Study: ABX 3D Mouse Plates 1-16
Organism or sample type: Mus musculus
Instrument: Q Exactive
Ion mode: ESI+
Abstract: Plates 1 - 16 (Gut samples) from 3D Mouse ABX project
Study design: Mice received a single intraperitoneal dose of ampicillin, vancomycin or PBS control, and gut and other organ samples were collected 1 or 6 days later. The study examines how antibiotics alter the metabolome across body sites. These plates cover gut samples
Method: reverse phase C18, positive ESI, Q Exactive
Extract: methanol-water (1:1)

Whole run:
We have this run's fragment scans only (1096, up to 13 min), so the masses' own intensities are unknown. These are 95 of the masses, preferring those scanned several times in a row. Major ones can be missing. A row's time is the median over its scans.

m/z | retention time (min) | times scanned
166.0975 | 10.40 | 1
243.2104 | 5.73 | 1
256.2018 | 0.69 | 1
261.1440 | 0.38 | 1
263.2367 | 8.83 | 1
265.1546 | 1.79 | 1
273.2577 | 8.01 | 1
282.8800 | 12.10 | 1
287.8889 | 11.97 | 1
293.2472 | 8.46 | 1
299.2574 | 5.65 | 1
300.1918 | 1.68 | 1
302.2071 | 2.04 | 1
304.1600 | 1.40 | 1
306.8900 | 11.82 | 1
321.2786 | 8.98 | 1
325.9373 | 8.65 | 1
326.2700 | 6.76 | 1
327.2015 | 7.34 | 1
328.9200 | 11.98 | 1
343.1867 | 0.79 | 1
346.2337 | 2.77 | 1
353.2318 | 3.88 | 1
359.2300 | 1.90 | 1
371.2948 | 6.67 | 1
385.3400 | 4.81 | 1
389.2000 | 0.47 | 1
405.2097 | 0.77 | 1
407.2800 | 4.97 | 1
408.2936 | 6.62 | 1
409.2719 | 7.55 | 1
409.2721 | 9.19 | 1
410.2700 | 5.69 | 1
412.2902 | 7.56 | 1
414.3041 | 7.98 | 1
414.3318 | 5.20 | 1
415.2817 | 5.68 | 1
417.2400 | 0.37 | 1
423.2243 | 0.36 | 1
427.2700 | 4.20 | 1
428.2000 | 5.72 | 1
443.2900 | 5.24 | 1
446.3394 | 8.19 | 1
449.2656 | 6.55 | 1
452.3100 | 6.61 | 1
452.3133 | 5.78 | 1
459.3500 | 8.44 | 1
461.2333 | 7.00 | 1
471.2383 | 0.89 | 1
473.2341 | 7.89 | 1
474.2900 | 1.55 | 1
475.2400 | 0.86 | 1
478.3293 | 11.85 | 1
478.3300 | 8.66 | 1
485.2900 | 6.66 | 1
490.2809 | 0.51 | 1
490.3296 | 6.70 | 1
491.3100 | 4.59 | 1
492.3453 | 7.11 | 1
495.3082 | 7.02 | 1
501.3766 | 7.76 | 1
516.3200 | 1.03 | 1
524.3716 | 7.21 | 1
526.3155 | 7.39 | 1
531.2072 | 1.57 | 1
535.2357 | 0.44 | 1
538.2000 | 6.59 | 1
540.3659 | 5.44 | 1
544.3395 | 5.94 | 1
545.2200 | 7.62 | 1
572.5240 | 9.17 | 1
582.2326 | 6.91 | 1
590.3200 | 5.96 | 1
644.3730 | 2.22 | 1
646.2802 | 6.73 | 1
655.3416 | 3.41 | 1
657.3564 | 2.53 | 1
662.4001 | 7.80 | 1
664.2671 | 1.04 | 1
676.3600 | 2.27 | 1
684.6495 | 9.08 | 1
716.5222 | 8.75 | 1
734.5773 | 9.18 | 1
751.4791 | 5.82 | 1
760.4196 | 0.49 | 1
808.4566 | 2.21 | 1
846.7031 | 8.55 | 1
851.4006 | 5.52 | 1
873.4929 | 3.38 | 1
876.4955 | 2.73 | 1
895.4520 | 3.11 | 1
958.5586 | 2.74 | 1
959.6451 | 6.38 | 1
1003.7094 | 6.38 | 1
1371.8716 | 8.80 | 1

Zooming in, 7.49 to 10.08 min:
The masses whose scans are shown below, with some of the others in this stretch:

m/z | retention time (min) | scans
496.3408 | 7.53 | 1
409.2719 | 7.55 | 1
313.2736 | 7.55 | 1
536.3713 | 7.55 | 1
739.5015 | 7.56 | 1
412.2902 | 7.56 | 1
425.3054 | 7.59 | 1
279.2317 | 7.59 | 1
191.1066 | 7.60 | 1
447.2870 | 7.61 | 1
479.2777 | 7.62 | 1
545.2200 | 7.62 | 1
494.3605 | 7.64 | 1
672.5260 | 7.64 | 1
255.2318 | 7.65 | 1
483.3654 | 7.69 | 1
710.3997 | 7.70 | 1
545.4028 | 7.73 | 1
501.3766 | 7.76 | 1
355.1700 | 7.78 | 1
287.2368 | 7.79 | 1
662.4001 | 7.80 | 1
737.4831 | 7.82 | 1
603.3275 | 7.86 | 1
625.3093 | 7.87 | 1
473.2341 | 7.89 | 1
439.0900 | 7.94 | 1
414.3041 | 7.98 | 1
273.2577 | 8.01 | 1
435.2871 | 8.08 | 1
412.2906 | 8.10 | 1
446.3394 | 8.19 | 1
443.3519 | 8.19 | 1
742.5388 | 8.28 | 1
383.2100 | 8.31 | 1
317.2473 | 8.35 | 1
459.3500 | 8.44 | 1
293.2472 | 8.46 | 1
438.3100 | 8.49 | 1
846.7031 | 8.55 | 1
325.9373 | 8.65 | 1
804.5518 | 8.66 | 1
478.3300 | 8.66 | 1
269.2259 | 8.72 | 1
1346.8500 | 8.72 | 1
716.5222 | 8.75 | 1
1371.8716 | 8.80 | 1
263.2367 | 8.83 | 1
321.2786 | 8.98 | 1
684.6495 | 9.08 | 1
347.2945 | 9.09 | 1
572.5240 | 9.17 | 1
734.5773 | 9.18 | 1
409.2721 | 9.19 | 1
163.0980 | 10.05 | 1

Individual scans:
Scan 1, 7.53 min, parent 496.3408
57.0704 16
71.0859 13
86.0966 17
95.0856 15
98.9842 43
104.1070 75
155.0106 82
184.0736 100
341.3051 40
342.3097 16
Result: Lipid: LPC 16:0 (C24H50NO7P, [M+H]+).
Fragment ions:
- m/z 341.3051 C21H41O3+
- m/z 184.0736 C5H15NO4P+
- m/z 155.0106 C3H8O5P+
- m/z 104.1070 C5H14NO+
- m/z 98.9842 H4O4P+
- m/z 95.0856 C7H11+
- m/z 86.0966 C5H12N+
- m/z 71.0859 C5H11+
- m/z 57.0704 C4H9+

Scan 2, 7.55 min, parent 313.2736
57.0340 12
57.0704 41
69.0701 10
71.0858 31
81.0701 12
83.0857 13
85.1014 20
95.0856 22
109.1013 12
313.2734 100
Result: Ion formula C19H37O3+; adduct and structure open. May be an in-source fragment. (p = 1.00).
Fragment ions:
- m/z 313.2734 C19H37O3+ (precursor)
- m/z 109.1013 C8H13+
- m/z 95.0856 C7H11+
- m/z 85.1014 C6H13+
- m/z 83.0857 C6H11+
- m/z 81.0701 C6H9+
- m/z 71.0858 C5H11+
- m/z 69.0701 C5H9+
- m/z 57.0704 C4H9+
- m/z 57.0340 C3H5O+

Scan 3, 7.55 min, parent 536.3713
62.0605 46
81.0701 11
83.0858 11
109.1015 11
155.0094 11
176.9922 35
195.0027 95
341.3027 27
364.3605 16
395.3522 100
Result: Level 3: LPE 22:1 | C27H54NO7P | [M+H]+.
Fragment ions:
- m/z 395.3522 C25H47O3+
- m/z 109.1015 C8H13+
- m/z 83.0858 C6H11+
- m/z 81.0701 C6H9+
- m/z 62.0605 C2H8NO+

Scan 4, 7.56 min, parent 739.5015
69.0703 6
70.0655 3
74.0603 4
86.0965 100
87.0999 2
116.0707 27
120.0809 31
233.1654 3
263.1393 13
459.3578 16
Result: Likely formula C42H66N4O7 ([M+H]+, ion C42H67N4O7+). (p = 0.92).
Fragment ions:
- m/z 459.3578 C28H47N2O3+
- m/z 263.1393 C14H19N2O3+
- m/z 120.0809 C8H10N+
- m/z 116.0707 C5H10NO2+
- m/z 86.0965 C5H12N+
- m/z 74.0603 C3H8NO+
- m/z 69.0703 C5H9+
Chance of each structure for C42H66N4O7 [M+H]+:
- 0.18 CCCCCC=CCC=CCCCCCCCC(=O)NC(C(=O)NC(C(=O)NC(Cc1ccccc1)C(=O)N1CCCC1C(=O)O)C(C)CC)C(C)O (in silico)
- 0.82 not listed

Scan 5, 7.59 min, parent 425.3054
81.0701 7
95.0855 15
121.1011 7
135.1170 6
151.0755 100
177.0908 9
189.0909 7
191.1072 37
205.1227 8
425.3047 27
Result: Ion formula C28H41O3+; adduct and structure open. (p = 0.98).
Fragment ions:
- m/z 425.3047 C28H41O3+ (precursor)
- m/z 205.1227 C13H17O2+
- m/z 191.1072 C12H15O2+
- m/z 189.0909 C12H13O2+
- m/z 177.0908 C11H13O2+
- m/z 151.0755 C9H11O2+
- m/z 135.1170 C10H15+
- m/z 121.1011 C9H13+
- m/z 95.0855 C7H11+
- m/z 81.0701 C6H9+

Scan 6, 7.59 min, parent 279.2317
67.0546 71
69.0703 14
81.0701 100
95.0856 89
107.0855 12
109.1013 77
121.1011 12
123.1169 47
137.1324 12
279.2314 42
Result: Ion formula C18H31O2+; adduct and structure open. (p = 1.00).
Fragment ions:
- m/z 279.2314 C18H31O2+ (precursor)
- m/z 137.1324 C10H17+
- m/z 123.1169 C9H15+
- m/z 121.1011 C9H13+
- m/z 109.1013 C8H13+
- m/z 107.0855 C8H11+
- m/z 95.0856 C7H11+
- m/z 81.0701 C6H9+
- m/z 69.0703 C5H9+
- m/z 67.0546 C5H7+

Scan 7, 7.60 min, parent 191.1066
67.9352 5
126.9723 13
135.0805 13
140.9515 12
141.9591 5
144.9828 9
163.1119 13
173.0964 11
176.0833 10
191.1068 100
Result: Ion formula C12H15O2+; adduct and structure open. (p = 0.97).
Fragment ions:
- m/z 191.1068 C12H15O2+ (precursor)
- m/z 176.0833 C11H12O2+•
- m/z 173.0964 C12H13O+ loss of H2O
- m/z 163.1119 C11H15O+ loss of CO
- m/z 135.0805 C9H11O+ loss of C3H4O
Chance of each structure for C12H14O2 [M+H]+:
- 0.09 5-hydroxy-2,4,6-trimethyl-2,3-dihydroinden-1-one, Cc1cc2c(c(C)c1O)CC(C)C2=O
- 0.03 CC=CC1=C(C)C(=O)C(C)=C(C)C1=O (in silico)
- 0.88 not listed

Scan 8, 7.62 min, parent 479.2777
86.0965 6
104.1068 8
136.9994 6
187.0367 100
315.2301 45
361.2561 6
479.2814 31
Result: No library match. Formula: undetermined. Low-mass fragments fit 104.1068 C5H14NO+, 86.0965 C5H12N+.

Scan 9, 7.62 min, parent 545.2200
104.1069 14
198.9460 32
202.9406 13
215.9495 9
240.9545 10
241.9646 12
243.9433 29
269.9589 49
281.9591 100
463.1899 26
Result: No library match. Formula: undetermined. Low-mass fragments fit 104.1069 C5H14NO+.

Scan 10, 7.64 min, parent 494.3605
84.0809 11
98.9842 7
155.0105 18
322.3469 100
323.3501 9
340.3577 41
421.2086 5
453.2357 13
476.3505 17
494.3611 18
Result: [M+H]+ of C25H52NO6P. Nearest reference: LPE O-20:1; the fit is partial.
Fragment ions:
- m/z 494.3611 C25H53NO6P+ (precursor)
- m/z 476.3505 C25H51NO5P+ loss of H2O
- m/z 340.3577 C22H46NO+
- m/z 322.3469 C22H44N+
- m/z 155.0105 C3H8O5P+

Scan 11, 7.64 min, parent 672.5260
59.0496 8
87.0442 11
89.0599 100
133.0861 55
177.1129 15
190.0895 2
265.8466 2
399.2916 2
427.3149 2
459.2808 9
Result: Likely formula C34H70O11 ([M+NH4]+, ion C34H74NO11+). (p = 0.91).
Fragment ions:
- m/z 459.2808 C20H43O11+
- m/z 177.1129 C8H17O4+
- m/z 133.0861 C6H13O3+
- m/z 89.0599 C4H9O2+
- m/z 87.0442 C4H7O2+
- m/z 59.0496 C3H7O+
Chance of each structure for C34H70O11 [M+NH4]+:
- 0.28 CCCCCCCCCCCCCCOCCOCCOCCOCCOCCOCCOCCOCCOCCOCCO
- 0.05 CCCCCCCCCCCCC(C)OCCOCCOCCOCCOCCOCCOCCOCCOCCOCCO (in silico)
- 0.67 not listed

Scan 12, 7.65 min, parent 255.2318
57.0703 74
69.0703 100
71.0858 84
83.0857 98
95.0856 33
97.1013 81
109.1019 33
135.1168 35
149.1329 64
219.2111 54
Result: Ion formula C16H31O2+; adduct and structure open. (p = 1.00).
Fragment ions:
- m/z 219.2111 C16H27+ loss of 2 H2O
- m/z 135.1168 C10H15+
- m/z 109.1019 C8H13+
- m/z 97.1013 C7H13+
- m/z 95.0856 C7H11+
- m/z 83.0857 C6H11+
- m/z 71.0858 C5H11+
- m/z 69.0703 C5H9+
- m/z 57.0703 C4H9+

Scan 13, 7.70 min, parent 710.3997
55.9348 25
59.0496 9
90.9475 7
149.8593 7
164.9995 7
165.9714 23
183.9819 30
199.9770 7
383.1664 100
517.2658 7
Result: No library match. Formula: undetermined. Low-mass fragments fit 59.0496 C3H7O+.

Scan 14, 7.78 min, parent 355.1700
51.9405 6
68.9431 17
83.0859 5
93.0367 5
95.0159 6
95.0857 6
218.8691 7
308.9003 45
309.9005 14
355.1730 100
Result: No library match. Formula: undetermined. Low-mass fragments fit 95.0857 C7H11+, 83.0859 C6H11+.

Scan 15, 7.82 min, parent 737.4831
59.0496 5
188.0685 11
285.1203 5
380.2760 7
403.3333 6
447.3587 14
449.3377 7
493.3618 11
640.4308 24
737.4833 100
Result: Likely formula C40H66N4O7 ([M+Na]+, ion C40H66N4NaO7+). This ion alone may not settle the call. (p = 0.81).
Fragment ions:
- m/z 737.4833 C40H66N4NaO7+ (precursor)
- m/z 188.0685 C9H11NNaO2+
- m/z 59.0496 C3H7O+

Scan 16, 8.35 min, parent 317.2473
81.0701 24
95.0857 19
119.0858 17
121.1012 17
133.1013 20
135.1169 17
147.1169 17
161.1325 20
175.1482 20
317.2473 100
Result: Ion formula C21H33O2+; adduct and structure open. (p = 1.00).
Fragment ions:
- m/z 317.2473 C21H33O2+ (precursor)
- m/z 175.1482 C13H19+
- m/z 161.1325 C12H17+
- m/z 147.1169 C11H15+
- m/z 135.1169 C10H15+
- m/z 133.1013 C10H13+
- m/z 121.1012 C9H13+
- m/z 119.0858 C9H11+
- m/z 95.0857 C7H11+
- m/z 81.0701 C6H9+

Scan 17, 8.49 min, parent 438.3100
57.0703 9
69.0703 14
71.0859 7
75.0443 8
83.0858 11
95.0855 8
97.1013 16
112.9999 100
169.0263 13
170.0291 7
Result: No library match. Formula: undetermined. Low-mass fragments fit 97.1013 C7H13+, 95.0855 C7H11+, 83.0858 C6H11+, 75.0443 C3H7O2+, 71.0859 C5H11+, 69.0703 C5H9+, 57.0703 C4H9+.

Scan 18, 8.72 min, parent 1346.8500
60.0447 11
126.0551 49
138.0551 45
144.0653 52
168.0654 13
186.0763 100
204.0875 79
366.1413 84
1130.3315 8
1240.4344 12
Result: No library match. Formula: undetermined. Low-mass fragments fit 144.0653 C6H10NO3+, 138.0551 C7H8NO2+, 126.0551 C6H8NO2+, 60.0447 C2H6NO+.

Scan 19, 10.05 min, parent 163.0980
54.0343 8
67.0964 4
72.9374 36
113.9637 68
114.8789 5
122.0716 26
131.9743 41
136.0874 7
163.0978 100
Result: Tentative composition C8H11N4+. The call may need more than this one scan.

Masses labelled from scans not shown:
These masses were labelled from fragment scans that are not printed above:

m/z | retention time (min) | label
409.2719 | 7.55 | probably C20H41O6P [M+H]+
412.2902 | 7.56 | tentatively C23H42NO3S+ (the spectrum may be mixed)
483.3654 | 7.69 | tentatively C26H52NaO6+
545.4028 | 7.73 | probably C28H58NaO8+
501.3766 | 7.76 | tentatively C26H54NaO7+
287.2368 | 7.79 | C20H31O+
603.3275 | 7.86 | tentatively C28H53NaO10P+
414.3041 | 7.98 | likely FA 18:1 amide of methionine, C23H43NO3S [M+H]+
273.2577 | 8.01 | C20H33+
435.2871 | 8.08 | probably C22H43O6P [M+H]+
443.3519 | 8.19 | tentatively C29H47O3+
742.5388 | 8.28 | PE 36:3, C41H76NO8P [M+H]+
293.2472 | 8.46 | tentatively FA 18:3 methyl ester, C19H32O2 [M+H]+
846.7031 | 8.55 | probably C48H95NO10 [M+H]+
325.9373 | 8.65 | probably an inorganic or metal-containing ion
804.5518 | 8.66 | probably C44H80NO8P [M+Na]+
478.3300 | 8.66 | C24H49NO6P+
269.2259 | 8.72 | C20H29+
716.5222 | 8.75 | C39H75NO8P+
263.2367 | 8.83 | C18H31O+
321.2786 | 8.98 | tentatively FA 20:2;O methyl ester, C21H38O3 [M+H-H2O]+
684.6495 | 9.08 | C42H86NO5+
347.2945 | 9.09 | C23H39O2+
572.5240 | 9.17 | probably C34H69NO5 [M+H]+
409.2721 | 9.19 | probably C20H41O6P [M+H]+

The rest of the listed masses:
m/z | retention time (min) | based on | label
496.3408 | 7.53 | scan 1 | LPC 16:0, C24H50NO7P [M+H]+
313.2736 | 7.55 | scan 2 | C19H37O3+
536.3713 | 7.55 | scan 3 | LPE 22:1, C27H54NO7P [M+H]+
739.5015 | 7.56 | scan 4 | probably C42H66N4O7 [M+H]+
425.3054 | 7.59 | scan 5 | C28H41O3+
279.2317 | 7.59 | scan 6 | C18H31O2+
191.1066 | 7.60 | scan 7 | C12H15O2+
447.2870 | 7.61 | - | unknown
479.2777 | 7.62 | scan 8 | unknown
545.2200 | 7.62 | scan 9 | unknown
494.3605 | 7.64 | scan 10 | tentatively LPE O-20:1 or an isomer, C25H52NO6P [M+H]+
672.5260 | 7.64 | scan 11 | probably C34H70O11 [M+NH4]+, in a PEG-type series, so probably a contaminant
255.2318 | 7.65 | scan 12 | C16H31O2+
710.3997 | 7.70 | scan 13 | unknown
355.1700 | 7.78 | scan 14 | unknown
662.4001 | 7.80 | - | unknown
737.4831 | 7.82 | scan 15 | probably C40H66N4O7 [M+Na]+
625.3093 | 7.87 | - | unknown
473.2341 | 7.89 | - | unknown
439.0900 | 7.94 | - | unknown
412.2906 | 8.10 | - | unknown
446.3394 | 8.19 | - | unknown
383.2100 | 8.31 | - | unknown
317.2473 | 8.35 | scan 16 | C21H33O2+
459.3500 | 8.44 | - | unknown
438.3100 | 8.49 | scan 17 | unknown
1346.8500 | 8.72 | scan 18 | unknown
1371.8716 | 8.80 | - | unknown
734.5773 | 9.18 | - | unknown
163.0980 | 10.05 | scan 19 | tentatively C8H11N4+